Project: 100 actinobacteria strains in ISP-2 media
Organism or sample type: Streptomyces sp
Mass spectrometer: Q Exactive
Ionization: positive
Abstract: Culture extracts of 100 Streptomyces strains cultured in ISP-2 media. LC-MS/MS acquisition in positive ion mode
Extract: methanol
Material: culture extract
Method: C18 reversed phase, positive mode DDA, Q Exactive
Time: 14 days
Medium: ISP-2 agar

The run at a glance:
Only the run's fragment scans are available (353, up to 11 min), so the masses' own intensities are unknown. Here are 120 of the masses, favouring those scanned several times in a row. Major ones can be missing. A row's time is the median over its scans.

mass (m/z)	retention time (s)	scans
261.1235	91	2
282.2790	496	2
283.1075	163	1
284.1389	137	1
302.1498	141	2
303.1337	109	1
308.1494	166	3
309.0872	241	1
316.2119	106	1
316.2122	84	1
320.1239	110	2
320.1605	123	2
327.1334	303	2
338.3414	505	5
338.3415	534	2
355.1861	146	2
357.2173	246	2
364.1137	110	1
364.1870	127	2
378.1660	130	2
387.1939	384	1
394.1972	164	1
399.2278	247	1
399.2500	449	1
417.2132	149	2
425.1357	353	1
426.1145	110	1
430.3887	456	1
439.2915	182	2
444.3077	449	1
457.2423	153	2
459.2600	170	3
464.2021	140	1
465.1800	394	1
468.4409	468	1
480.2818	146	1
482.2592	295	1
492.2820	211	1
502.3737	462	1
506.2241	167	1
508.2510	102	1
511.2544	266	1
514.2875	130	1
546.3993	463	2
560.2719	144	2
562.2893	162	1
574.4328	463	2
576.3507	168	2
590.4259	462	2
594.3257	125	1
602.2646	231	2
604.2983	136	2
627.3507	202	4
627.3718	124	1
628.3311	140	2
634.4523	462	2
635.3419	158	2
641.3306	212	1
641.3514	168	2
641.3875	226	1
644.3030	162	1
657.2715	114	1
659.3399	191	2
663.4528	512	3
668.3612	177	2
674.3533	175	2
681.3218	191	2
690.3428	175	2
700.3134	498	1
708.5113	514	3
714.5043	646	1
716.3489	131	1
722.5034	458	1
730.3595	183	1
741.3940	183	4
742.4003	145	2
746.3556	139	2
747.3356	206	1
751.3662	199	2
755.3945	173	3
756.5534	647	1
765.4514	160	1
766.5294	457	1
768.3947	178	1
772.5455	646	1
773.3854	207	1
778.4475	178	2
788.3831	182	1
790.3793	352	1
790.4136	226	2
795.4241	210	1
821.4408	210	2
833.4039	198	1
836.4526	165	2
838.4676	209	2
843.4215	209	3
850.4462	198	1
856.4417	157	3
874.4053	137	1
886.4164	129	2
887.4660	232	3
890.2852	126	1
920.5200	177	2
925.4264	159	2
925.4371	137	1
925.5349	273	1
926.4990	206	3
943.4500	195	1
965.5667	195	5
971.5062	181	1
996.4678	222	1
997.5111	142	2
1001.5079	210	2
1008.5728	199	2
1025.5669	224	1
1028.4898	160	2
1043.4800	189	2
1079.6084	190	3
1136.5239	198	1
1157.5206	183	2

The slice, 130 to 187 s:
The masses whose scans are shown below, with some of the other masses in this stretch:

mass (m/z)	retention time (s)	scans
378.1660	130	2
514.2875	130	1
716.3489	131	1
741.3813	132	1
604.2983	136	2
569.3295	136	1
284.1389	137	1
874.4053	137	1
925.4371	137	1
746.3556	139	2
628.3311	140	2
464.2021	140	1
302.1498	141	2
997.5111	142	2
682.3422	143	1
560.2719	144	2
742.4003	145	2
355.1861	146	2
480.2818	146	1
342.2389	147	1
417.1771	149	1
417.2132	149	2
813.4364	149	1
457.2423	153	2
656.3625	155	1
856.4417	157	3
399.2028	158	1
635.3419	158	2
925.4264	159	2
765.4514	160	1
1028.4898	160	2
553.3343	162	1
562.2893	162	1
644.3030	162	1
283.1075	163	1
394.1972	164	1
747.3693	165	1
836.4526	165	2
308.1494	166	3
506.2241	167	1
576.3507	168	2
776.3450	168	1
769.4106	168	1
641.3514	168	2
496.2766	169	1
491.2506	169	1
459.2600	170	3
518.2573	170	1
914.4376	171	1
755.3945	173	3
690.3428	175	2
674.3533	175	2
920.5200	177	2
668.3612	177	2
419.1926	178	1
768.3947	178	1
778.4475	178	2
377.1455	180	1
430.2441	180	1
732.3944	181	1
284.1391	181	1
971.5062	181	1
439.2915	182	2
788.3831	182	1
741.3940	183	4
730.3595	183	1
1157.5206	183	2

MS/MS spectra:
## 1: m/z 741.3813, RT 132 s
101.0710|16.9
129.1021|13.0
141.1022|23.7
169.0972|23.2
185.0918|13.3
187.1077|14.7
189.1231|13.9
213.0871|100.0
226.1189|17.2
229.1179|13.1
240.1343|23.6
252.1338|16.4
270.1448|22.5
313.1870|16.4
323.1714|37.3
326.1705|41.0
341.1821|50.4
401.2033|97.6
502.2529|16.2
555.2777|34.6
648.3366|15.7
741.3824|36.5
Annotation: Small ions: 101.0710 C4H9N2O+.

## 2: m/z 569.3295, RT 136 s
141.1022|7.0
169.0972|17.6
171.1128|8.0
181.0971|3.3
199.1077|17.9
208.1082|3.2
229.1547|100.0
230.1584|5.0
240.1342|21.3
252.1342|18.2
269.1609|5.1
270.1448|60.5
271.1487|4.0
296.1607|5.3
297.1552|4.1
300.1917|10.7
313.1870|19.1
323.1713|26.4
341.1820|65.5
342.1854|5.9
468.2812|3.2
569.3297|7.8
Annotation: Ion C24H46N6NaO8+, likely [M+Na]+ of C24H46N6O8; structure open. This scan alone may not settle the call. Confidence 0.72.
Chance of each structure for C24H46N6O8 [M+Na]+:
  35% CC(=O)N(O)CCCCCNC(=O)CCC(=O)N(O)CCCCCNC(=O)CCC(=O)N(O)CCCCN
  4% CC(=O)N(O)CCCCN=C(O)CCC(=O)N(O)CCCCCN=C(O)CCC(=O)N(O)CCCCCN
  61% other
Annotated peaks:
  569.3297: precursor
  341.1820: C15H25N4O5+
  270.1448: C12H20N3O4+
  252.1342: C12H18N3O3+
  240.1342: C11H18N3O3+
  229.1547: C11H21N2O3+
  199.1077: C9H15N2O3+
  171.1128: C8H15N2O2+
  169.0972: C8H13N2O2+
  141.1022: C7H13N2O+

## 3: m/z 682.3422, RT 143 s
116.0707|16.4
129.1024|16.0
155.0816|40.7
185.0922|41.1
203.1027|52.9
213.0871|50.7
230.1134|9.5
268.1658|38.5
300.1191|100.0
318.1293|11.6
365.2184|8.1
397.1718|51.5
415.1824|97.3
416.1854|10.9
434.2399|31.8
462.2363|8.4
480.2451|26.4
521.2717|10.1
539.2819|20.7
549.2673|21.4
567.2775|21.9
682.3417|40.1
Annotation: Small ions: 155.0816 C7H11N2O2+, 116.0707 C5H10NO2+.

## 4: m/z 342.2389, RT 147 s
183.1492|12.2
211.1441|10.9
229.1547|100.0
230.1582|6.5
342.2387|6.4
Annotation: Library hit: diprotin A; C17H31N3O4; [M+H]+; CCC(C)C(N)C(=O)N1CCCC1C(=O)NC(C(=O)O)C(C)CC. No standard was run, so an isomer is possible. Belongs to Organic acids and derivatives / Carboxylic acids and derivatives.
Annotated peaks:
  342.2387: precursor
  229.1547: C11H21N2O3+
  211.1441: C11H19N2O2+
  183.1492: C10H19N2O+

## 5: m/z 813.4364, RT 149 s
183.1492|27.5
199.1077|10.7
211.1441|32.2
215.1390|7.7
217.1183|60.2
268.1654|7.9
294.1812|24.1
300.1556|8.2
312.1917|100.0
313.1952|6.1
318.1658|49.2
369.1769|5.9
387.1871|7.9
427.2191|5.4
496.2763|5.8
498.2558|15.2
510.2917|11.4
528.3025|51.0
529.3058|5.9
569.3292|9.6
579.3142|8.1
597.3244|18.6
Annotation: Ion C36H61N8O13+, likely [M+H]+ of C36H60N8O13; structure open. Confidence 0.94.
Annotated peaks:
  294.1812: C15H24N3O3+
  268.1654: C13H22N3O3+
  217.1183: C9H17N2O4+
  215.1390: C10H19N2O3+
  211.1441: C11H19N2O2+
  199.1077: C9H15N2O3+
  183.1492: C10H19N2O+

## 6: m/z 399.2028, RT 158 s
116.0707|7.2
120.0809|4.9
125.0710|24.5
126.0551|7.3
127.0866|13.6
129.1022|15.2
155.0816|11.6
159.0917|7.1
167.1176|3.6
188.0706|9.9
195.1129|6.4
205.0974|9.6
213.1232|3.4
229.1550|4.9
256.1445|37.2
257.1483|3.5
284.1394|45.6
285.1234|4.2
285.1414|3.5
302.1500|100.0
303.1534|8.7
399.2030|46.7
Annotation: Tentatively O=C(O)C(Cc1c[nH]c2ccccc12)NC(=O)C1CCCN1C(=O)C1CCCN1 or a related isomer (C21H26N4O4, [M+H]+). Confidence 0.52.
Chance of each structure for C21H26N4O4 [M+H]+:
  41% O=C(O)C(Cc1c[nH]c2ccccc12)NC(=O)C1CCCN1C(=O)C1CCCN1
  59% other
Annotated peaks:
  399.2030: precursor
  302.1500: C16H20N3O3+ (C5H7NO lost)
  285.1234: C16H17N2O3+
  284.1394: C16H18N3O2+
  256.1445: C15H18N3O+
  229.1550: C11H21N2O3+
  205.0974: C11H13N2O2+
  195.1129: C10H15N2O2+
  188.0706: C11H10NO2+
  159.0917: C10H11N2+
  155.0816: C7H11N2O2+
  127.0866: C6H11N2O+
  126.0551: C6H8NO2+
  125.0710: C6H9N2O+
  120.0809: C8H10N+
  116.0707: C5H10NO2+

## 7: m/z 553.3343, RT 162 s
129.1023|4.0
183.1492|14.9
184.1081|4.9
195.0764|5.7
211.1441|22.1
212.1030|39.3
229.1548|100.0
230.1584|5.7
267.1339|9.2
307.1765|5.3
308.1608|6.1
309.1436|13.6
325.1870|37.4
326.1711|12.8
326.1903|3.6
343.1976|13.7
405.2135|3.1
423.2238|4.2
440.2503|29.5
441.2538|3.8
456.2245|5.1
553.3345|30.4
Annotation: Ion C26H45N6O7+, likely [M+H]+ of C26H44N6O7; structure open. Confidence 0.99.
Annotated peaks:
  553.3345: precursor
  440.2503: C20H34N5O6+
  423.2238: C20H31N4O6+
  343.1976: C15H27N4O5+
  326.1711: C15H24N3O5+
  325.1870: C15H25N4O4+
  309.1436: C15H21N2O5+
  308.1608: C15H22N3O4+
  229.1548: C11H21N2O3+
  212.1030: C9H14N3O3+
  211.1441: C11H19N2O2+
  195.0764: C9H11N2O3+
  184.1081: C8H14N3O2+
  183.1492: C10H19N2O+

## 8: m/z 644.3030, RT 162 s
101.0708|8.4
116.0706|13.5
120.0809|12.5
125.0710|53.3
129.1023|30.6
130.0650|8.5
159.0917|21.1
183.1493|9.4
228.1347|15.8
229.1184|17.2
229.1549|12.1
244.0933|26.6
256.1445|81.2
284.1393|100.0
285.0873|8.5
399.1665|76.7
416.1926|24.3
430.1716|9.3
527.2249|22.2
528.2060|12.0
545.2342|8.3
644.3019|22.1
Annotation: Ion C30H42N7O9+, likely [M+H]+ of C30H41N7O9; structure open. Confidence 0.98. Likely class: Polypeptides.
Chance of each structure for C30H41N7O9 [M+H]+:
  21% CC(C)C(NC(=O)C(CCC(N)=O)NC(=O)C(CC(=O)O)NC(=O)C(Cc1c[nH]c2ccccc12)NC(=O)C1CCCN1)C(=O)O (in silico)
  79% other
Annotated peaks:
  644.3019: precursor
  545.2342: C25H33N6O8+ (C5H9NO lost)
  528.2060: C25H30N5O8+
  430.1716: C20H24N5O6+
  284.1393: C16H18N3O2+
  256.1445: C15H18N3O+
  229.1549: C11H21N2O3+
  228.1347: C10H18N3O3+
  183.1493: C10H19N2O+
  159.0917: C10H11N2+
  130.0650: C9H8N+
  125.0710: C6H9N2O+
  120.0809: C8H10N+
  116.0706: C5H10NO2+
  101.0708: C4H9N2O+

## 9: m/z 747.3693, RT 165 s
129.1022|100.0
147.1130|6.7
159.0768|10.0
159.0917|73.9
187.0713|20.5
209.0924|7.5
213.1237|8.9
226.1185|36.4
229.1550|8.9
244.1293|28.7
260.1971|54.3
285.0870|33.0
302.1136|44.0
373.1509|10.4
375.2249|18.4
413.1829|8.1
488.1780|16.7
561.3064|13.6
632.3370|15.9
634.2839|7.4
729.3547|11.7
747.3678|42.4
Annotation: Ion C34H51N8O11+, likely [M+H]+ of C34H50N8O11; structure open. Confidence 0.94. Likely class: Polypeptides.
Annotated peaks:
  747.3678: precursor
  729.3547: C34H49N8O10+ (H2O lost)
  488.1780: C22H26N5O8+
  260.1971: C12H26N3O3+
  229.1550: C11H21N2O3+
  226.1185: C10H16N3O3+
  213.1237: C10H17N2O3+
  209.0924: C10H13N2O3+
  187.0713: C7H11N2O4+
  159.0917: C10H11N2+
  159.0768: C6H11N2O3+
  147.1130: C6H15N2O2+

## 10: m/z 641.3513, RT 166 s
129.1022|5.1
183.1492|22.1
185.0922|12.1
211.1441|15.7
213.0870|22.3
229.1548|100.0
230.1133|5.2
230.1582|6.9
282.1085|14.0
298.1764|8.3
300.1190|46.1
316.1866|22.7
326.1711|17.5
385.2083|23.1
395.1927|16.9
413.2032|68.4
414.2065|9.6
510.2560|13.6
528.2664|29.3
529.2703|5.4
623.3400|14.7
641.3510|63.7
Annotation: Ion C29H49N6O10+, likely [M+H]+ of C29H48N6O10; structure open. Confidence 0.94.
Annotated peaks:
  641.3510: precursor
  623.3400: C29H47N6O9+ (H2O lost)
  528.2664: C23H38N5O9+
  510.2560: C23H36N5O8+
  413.2032: C18H29N4O7+
  326.1711: C15H24N3O5+
  316.1866: C14H26N3O5+
  300.1190: C12H18N3O6+
  298.1764: C14H24N3O4+
  282.1085: C12H16N3O5+
  230.1133: C9H16N3O4+
  229.1548: C11H21N2O3+
  213.0870: C9H13N2O4+
  211.1441: C11H19N2O2+
  185.0922: C8H13N2O3+
  183.1492: C10H19N2O+

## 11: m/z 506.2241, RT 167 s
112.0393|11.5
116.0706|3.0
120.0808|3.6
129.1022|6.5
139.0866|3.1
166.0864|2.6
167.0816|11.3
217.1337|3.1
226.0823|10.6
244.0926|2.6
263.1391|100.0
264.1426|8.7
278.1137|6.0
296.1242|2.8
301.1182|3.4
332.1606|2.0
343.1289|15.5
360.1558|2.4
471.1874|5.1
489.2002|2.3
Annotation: Ion C23H32N5O8+, likely [M+H]+ of C23H31N5O8; structure open. Confidence 0.97.
Chance of each structure for C23H31N5O8 [M+H]+:
  16% CC(=O)NC(CO)C(=O)NC(CC(N)=O)C(=O)N1CCCC1C(=O)NC(Cc1ccccc1)C(=O)O (in silico)
  84% other
Annotated peaks:
  471.1874: C23H27N4O7+ (H2O + NH3 lost)
  343.1289: C18H19N2O5+
  278.1137: C13H16N3O4+
  263.1391: C14H19N2O3+
  226.0823: C9H12N3O4+
  167.0816: C8H11N2O2+
  112.0393: C5H6NO2+

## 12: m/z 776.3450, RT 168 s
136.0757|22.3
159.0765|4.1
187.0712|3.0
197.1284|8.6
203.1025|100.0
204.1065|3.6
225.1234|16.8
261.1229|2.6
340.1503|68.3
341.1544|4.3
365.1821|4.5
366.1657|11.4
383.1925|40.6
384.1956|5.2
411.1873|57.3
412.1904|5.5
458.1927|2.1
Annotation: Ion C35H50N7O13+, likely [M+H]+ of C35H49N7O13; structure open. Confidence 0.96. Likely class: Polypeptides.
Chance of each structure for C35H49N7O13 [M+H]+:
  10% CC(C)CC(NC(=O)C1CCC(=O)N1)C(=O)NC(CC(=O)O)C(=O)NC(C)C(=O)NC(Cc1ccc(O)cc1)C(=O)N1CCCC1C(=O)NC(CO)C(=O)O (in silico)
  90% other
Annotated peaks:
  225.1234: C11H17N2O3+
  203.1025: C8H15N2O4+
  197.1284: C10H17N2O2+
  159.0765: C6H11N2O3+
  136.0757: C8H10NO+

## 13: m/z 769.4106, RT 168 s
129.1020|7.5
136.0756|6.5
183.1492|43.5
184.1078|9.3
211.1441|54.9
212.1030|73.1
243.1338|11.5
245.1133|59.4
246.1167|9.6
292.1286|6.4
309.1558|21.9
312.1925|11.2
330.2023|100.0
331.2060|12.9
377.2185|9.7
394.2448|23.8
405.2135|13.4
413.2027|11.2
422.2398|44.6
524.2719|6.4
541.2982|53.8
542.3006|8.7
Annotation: Ion C34H57N8O12+, likely [M+H]+ of C34H56N8O12; structure open. Confidence 0.93.
Annotated peaks:
  292.1286: C14H18N3O4+
  243.1338: C11H19N2O4+
  212.1030: C9H14N3O3+
  211.1441: C11H19N2O2+
  184.1078: C8H14N3O2+
  183.1492: C10H19N2O+
  136.0756: C8H10NO+

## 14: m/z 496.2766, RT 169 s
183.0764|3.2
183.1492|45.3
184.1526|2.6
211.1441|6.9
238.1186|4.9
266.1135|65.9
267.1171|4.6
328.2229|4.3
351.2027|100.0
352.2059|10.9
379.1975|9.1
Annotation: Ion C23H38N5O7+, likely [M+H]+ of C23H37N5O7; structure open. Confidence 0.99. Likely class: Polypeptides.
Chance of each structure for C23H37N5O7 [M+H]+:
  15% CCC(C)C(NC(=O)C1CCCN1C(=O)CNC(=O)C1CCC(=O)N1)C(=O)NC(C(=O)O)C(C)C (in silico)
  4% CC(C)CC(NC(=O)C1CCCN1C(=O)CNC(=O)C1CCC(=O)N1)C(=O)NC(C(=O)O)C(C)C (in silico)
  81% other
Annotated peaks:
  379.1975: C18H27N4O5+
  351.2027: C17H27N4O4+
  328.2229: C16H30N3O4+
  266.1135: C12H16N3O4+
  238.1186: C11H16N3O3+
  211.1441: C11H19N2O2+
  183.1492: C10H19N2O+

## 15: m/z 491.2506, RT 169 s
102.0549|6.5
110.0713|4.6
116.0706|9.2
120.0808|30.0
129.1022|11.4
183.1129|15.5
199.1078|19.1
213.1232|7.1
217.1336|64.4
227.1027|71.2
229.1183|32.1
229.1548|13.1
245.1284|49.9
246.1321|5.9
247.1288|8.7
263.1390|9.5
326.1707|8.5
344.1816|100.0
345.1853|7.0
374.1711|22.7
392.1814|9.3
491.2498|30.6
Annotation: Ion C24H35N4O7+, likely [M+H]+ of C24H34N4O7; structure open. Confidence 0.98. Likely class: Polypeptides.
Chance of each structure for C24H34N4O7 [M+H]+:
  23% CC(C)C(NC(=O)C(CCC(=O)O)NC(=O)C1CCCN1C(=O)C(N)Cc1ccccc1)C(=O)O (in silico)
  77% other
Annotated peaks:
  491.2498: precursor
  392.1814: C19H26N3O6+ (C5H9NO lost)
  374.1711: C19H24N3O5+
  344.1816: C15H26N3O6+
  326.1707: C15H24N3O5+
  263.1390: C14H19N2O3+
  247.1288: C10H19N2O5+
  245.1284: C14H17N2O2+
  229.1548: C11H21N2O3+
  229.1183: C10H17N2O4+
  227.1027: C10H15N2O4+
  217.1336: C13H17N2O+
  213.1232: C10H17N2O3+
  199.1078: C9H15N2O3+
  183.1129: C9H15N2O2+
  120.0808: C8H10N+
  116.0706: C5H10NO2+
  110.0713: C5H8N3+
  102.0549: C4H8NO2+

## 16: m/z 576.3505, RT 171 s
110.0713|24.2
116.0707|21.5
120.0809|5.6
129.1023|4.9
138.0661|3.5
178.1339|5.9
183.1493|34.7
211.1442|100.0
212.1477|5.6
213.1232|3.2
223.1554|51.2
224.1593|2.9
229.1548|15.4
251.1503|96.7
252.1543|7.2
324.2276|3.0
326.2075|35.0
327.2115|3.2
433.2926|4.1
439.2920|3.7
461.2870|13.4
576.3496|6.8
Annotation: Ion C28H46N7O6+, likely [M+H]+ of C28H45N7O6; structure open. Confidence 0.99. Likely class: Polypeptides.
Chance of each structure for C28H45N7O6 [M+H]+:
  13% CC(C)CC(NC(=O)C1CCCN1C(=O)C(CC(C)C)NC(=O)C(N)Cc1cnc[nH]1)C(=O)N1CCCC1C(=O)O
  4% CCC(C)C(NC(=O)C1CCCN1C(=O)C(NC(=O)C(N)Cc1cnc[nH]1)C(C)CC)C(=O)N1CCCC1C(=O)O (in silico)
  3% CCC(C)C(NC(=O)C(N)Cc1cnc[nH]1)C(=O)N1CCCC1C(=O)NC(CC(C)C)C(=O)N1CCCC1C(=O)O (in silico)
  80% other
Annotated peaks:
  576.3496: precursor
  461.2870: C23H37N6O4+
  229.1548: C11H21N2O3+
  223.1554: C11H19N4O+
  211.1442: C11H19N2O2+
  183.1493: C10H19N2O+
  178.1339: C10H16N3+
  120.0809: C8H10N+
  116.0707: C5H10NO2+
  110.0713: C5H8N3+

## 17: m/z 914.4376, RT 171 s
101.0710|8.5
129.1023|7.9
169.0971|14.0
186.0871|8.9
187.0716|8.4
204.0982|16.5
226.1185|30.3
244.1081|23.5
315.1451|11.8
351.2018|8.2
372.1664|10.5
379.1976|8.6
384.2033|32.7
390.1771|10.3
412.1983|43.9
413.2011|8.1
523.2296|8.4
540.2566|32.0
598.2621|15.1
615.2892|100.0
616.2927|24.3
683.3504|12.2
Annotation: Small ions: 101.0710 C4H9N2O+.

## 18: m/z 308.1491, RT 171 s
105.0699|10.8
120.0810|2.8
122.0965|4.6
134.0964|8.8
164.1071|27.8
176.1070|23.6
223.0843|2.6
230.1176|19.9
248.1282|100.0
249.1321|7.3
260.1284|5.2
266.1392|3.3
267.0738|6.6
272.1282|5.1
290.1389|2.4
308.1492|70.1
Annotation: The ion is C16H22NO5+. Confidence 0.99.
Annotated peaks:
  308.1492: precursor
  272.1282: C16H18NO3+ (2 H2O lost)
  260.1284: C15H18NO3+ (CH4O2 lost)
  248.1282: C14H18NO3+ (C2H4O2 lost)
  230.1176: C14H16NO2+ (C2H6O3 lost)
  176.1070: C11H14NO+
  164.1071: C10H14NO+
  134.0964: C9H12N+
  122.0965: C8H12N+
  105.0699: C8H9+

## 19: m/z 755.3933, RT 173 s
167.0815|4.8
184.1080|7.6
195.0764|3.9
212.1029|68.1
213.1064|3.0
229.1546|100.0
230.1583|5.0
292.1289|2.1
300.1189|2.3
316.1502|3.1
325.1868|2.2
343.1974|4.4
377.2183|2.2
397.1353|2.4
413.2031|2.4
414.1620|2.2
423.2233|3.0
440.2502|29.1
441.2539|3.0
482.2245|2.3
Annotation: Ion C33H55N8O12+, likely [M+H]+ of C33H54N8O12; structure open. Confidence 0.94.
Annotated peaks:
  229.1546: C11H21N2O3+
  212.1029: C9H14N3O3+
  184.1080: C8H14N3O2+
  167.0815: C8H11N2O2+

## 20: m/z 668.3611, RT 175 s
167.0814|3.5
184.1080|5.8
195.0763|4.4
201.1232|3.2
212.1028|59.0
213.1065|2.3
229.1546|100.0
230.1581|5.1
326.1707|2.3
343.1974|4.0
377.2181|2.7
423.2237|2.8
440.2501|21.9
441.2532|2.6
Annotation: Ion C30H50N7O10+, likely [M+H]+ of C30H49N7O10; structure open. Confidence 1.00. Likely class: Peptidomimetics.
Annotated peaks:
  229.1546: C11H21N2O3+
  212.1028: C9H14N3O3+
  195.0763: C9H11N2O3+
  184.1080: C8H14N3O2+

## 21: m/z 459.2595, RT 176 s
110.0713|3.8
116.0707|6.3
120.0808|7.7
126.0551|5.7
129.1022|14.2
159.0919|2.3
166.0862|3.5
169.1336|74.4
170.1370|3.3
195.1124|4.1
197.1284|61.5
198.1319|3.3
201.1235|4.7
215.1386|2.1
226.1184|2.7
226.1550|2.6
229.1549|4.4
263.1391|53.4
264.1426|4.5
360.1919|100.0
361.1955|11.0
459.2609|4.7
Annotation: Ion C24H35N4O5+, likely [M+H]+ of C24H34N4O5; structure open. Confidence 0.97. Likely class: Polypeptides.
Chance of each structure for C24H34N4O5 [M+H]+:
  23% CC(C)C(N)C(=O)N1CCCC1C(=O)N1CCCC1C(=O)NC(Cc1ccccc1)C(=O)O (in silico)
  77% other
Annotated peaks:
  459.2609: precursor
  360.1919: C19H26N3O4+ (C5H9NO lost)
  263.1391: C14H19N2O3+
  229.1549: C11H21N2O3+
  201.1235: C9H17N2O3+
  197.1284: C10H17N2O2+
  195.1124: C10H15N2O2+
  169.1336: C9H17N2O+
  126.0551: C6H8NO2+
  120.0808: C8H10N+
  116.0707: C5H10NO2+

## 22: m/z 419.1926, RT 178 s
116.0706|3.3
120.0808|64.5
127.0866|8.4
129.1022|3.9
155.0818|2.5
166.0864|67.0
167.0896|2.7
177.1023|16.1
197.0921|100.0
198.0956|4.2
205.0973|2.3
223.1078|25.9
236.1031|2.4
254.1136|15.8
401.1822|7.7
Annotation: Ion C20H27N4O6+, likely [M+H]+ of C20H26N4O6; structure open. Confidence 0.96.
Annotated peaks:
  401.1822: C20H25N4O5+ (H2O lost)
  254.1136: C11H16N3O4+
  223.1078: C11H15N2O3+
  197.0921: C9H13N2O3+
  177.1023: C10H13N2O+
  166.0864: C9H12NO2+
  127.0866: C6H11N2O+
  120.0808: C8H10N+

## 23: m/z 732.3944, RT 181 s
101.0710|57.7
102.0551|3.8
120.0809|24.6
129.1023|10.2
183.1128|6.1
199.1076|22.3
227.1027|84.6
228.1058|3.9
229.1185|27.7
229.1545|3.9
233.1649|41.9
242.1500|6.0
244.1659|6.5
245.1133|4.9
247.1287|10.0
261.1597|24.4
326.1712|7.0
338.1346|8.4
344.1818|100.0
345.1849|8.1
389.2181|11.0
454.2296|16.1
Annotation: Ion C35H54N7O10+, likely [M+H]+ of C35H53N7O10; structure open. Confidence 0.92.
Annotated peaks:
  454.2296: C20H32N5O7+
  261.1597: C15H21N2O2+
  247.1287: C10H19N2O5+
  244.1659: C11H22N3O3+
  242.1500: C11H20N3O3+
  233.1649: C14H21N2O+
  199.1076: C9H15N2O3+
  183.1128: C9H15N2O2+
  120.0809: C8H10N+
  101.0710: C4H9N2O+

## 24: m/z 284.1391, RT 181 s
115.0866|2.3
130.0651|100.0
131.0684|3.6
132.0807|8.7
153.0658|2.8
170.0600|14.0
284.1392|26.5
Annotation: [M+H]+ of cyclo(L-Trp-L-Pro) (C16H17N3O2); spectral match. O=C1NC(Cc2c[nH]c3ccccc23)C(=O)N2CCCC12 Regioisomers cannot be ruled out by MS2. Compound class: Carboxylic acids and derivatives.
Annotated peaks:
  284.1392: precursor
  170.0600: C11H8NO+
  153.0658: C7H9N2O2+ (*C1NC(=O)C2CCCN2C1=O)
  132.0807: C9H10N+ (*Cc1c[nH]c2ccccc12)
  130.0651: C9H8N+ indolylmethyl (quinolinium)
  115.0866: C5H11N2O+

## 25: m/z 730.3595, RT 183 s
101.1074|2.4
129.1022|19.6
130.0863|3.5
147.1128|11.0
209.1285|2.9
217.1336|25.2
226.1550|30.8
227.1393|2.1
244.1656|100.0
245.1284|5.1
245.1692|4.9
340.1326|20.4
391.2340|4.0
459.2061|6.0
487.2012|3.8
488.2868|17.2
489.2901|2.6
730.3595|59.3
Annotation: Ion C35H52N7O8S+, likely [M+H]+ of C35H51N7O8S; structure open. Confidence 0.96.
Chance of each structure for C35H51N7O8S [M+H]+:
  23% CSCCC(NC(=O)C1CCC(=O)N1)C(=O)N1CCCC1C(=O)NC(Cc1ccccc1)C(=O)N1CCCC1C(=O)NC(CCCCN)C(=O)O (in silico)
  77% other
Annotated peaks:
  730.3595: precursor
  245.1284: C14H17N2O2+
  244.1656: C11H22N3O3+
  226.1550: C11H20N3O2+
  217.1336: C13H17N2O+
  147.1128: C6H15N2O2+

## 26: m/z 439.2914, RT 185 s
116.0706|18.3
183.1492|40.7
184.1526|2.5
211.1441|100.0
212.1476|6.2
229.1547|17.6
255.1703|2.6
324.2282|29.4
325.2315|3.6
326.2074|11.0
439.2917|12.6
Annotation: Ion C22H39N4O5+, likely [M+H]+ of C22H38N4O5; structure open. Confidence 0.97. Likely class: Polypeptides.
Chance of each structure for C22H38N4O5 [M+H]+:
  7% CC(C)CC(N)C(=O)N1CCCC1C(=O)NC(CC(C)C)C(=O)N1CCCC1C(=O)O (in silico)
  4% CCC(C)C(N)C(=O)N1CCCC1C(=O)NC(CC(C)C)C(=O)N1CCCC1C(=O)O (in silico)
  3% CCC(C)C(NC(=O)C1CCCN1C(=O)C(N)CC(C)C)C(=O)N1CCCC1C(=O)O (in silico)
  86% other
Annotated peaks:
  439.2917: precursor
  326.2074: C16H28N3O4+
  324.2282: C17H30N3O3+
  229.1547: C11H21N2O3+
  211.1441: C11H19N2O2+
  183.1492: C10H19N2O+
  116.0706: C5H10NO2+

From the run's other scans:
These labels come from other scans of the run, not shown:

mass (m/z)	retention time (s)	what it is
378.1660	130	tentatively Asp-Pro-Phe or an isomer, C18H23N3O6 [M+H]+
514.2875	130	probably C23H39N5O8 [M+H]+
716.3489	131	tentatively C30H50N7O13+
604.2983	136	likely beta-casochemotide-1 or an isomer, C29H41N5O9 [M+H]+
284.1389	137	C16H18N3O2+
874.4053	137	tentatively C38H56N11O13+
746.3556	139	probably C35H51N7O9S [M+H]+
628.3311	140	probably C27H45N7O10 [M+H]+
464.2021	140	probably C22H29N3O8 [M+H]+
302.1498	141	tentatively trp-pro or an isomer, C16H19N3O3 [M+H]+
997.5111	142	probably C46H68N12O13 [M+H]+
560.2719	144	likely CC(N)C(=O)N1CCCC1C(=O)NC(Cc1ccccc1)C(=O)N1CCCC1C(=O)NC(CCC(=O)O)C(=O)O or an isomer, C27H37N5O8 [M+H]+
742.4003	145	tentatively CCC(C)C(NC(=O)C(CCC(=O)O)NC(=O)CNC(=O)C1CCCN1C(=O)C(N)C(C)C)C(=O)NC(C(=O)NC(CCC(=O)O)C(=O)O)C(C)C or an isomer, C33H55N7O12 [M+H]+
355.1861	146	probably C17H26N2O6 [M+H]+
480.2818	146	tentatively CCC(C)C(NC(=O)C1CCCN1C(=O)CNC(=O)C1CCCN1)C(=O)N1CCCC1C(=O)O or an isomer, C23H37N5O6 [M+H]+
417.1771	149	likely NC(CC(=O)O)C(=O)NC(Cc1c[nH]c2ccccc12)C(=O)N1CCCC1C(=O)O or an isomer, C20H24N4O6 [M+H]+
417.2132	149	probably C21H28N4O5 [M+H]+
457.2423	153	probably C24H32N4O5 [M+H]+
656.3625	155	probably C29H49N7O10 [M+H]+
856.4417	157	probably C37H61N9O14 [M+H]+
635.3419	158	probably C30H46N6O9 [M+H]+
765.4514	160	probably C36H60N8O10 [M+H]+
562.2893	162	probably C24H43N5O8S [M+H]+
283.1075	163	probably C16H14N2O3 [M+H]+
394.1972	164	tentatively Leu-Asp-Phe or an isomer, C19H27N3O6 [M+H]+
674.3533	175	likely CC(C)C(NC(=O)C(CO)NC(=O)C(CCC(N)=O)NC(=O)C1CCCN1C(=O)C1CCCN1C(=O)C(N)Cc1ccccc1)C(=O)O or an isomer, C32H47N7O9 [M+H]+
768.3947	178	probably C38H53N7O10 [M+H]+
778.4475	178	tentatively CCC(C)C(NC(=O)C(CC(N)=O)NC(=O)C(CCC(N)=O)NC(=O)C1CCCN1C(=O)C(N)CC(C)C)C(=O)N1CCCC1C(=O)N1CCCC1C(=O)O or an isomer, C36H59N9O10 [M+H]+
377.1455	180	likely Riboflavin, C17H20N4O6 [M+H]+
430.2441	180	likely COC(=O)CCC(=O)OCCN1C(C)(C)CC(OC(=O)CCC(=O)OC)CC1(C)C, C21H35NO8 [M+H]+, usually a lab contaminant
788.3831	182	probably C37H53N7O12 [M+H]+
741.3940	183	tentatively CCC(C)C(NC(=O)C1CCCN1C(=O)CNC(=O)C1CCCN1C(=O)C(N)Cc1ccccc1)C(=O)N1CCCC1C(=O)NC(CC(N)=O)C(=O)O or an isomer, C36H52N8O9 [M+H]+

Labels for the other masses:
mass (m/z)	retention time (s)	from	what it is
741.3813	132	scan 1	unknown
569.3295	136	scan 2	probably C24H46N6O8 [M+Na]+
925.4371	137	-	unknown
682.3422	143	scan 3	unknown
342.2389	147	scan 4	putatively diprotin A or an isomer, C17H31N3O4 [M+H]+
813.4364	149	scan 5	probably C36H60N8O13 [M+H]+
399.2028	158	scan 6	tentatively O=C(O)C(Cc1c[nH]c2ccccc12)NC(=O)C1CCCN1C(=O)C1CCCN1 or an isomer, C21H26N4O4 [M+H]+
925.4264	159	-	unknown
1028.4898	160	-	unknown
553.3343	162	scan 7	probably C26H44N6O7 [M+H]+
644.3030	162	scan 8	probably C30H41N7O9 [M+H]+
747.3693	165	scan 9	probably C34H50N8O11 [M+H]+
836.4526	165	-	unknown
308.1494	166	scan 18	C16H22NO5+
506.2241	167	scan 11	probably C23H31N5O8 [M+H]+
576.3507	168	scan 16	probably C28H45N7O6 [M+H]+
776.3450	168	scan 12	probably C35H49N7O13 [M+H]+
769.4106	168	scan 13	probably C34H56N8O12 [M+H]+
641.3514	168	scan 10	probably C29H48N6O10 [M+H]+
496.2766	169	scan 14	probably C23H37N5O7 [M+H]+
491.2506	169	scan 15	probably C24H34N4O7 [M+H]+
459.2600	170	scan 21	probably C24H34N4O5 [M+H]+
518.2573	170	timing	probably [M+Na]+ of the molecule that gives 496.2766 (C23H37N5O7)
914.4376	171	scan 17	unknown
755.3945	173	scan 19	probably C33H54N8O12 [M+H]+
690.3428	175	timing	probably [M+Na]+ of the molecule that gives 668.3612 (C30H49N7O10)
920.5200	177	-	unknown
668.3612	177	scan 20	probably C30H49N7O10 [M+H]+
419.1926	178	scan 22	probably C20H26N4O6 [M+H]+
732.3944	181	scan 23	probably C35H53N7O10 [M+H]+
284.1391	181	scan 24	putatively cyclo(L-Trp-L-Pro), C16H17N3O2 [M+H]+
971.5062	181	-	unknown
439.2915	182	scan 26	probably C22H38N4O5 [M+H]+
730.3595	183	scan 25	probably C35H51N7O8S [M+H]+
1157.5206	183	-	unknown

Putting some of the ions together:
- At 169 s, 2 masses probably come from one molecule, C23H37N5O7: 496.2766 [M+H]+ and 518.2573 [M+Na]+.
- At 177 s, 2 masses probably come from one molecule, C30H49N7O10: 668.3612 [M+H]+ and 690.3428 [M+Na]+.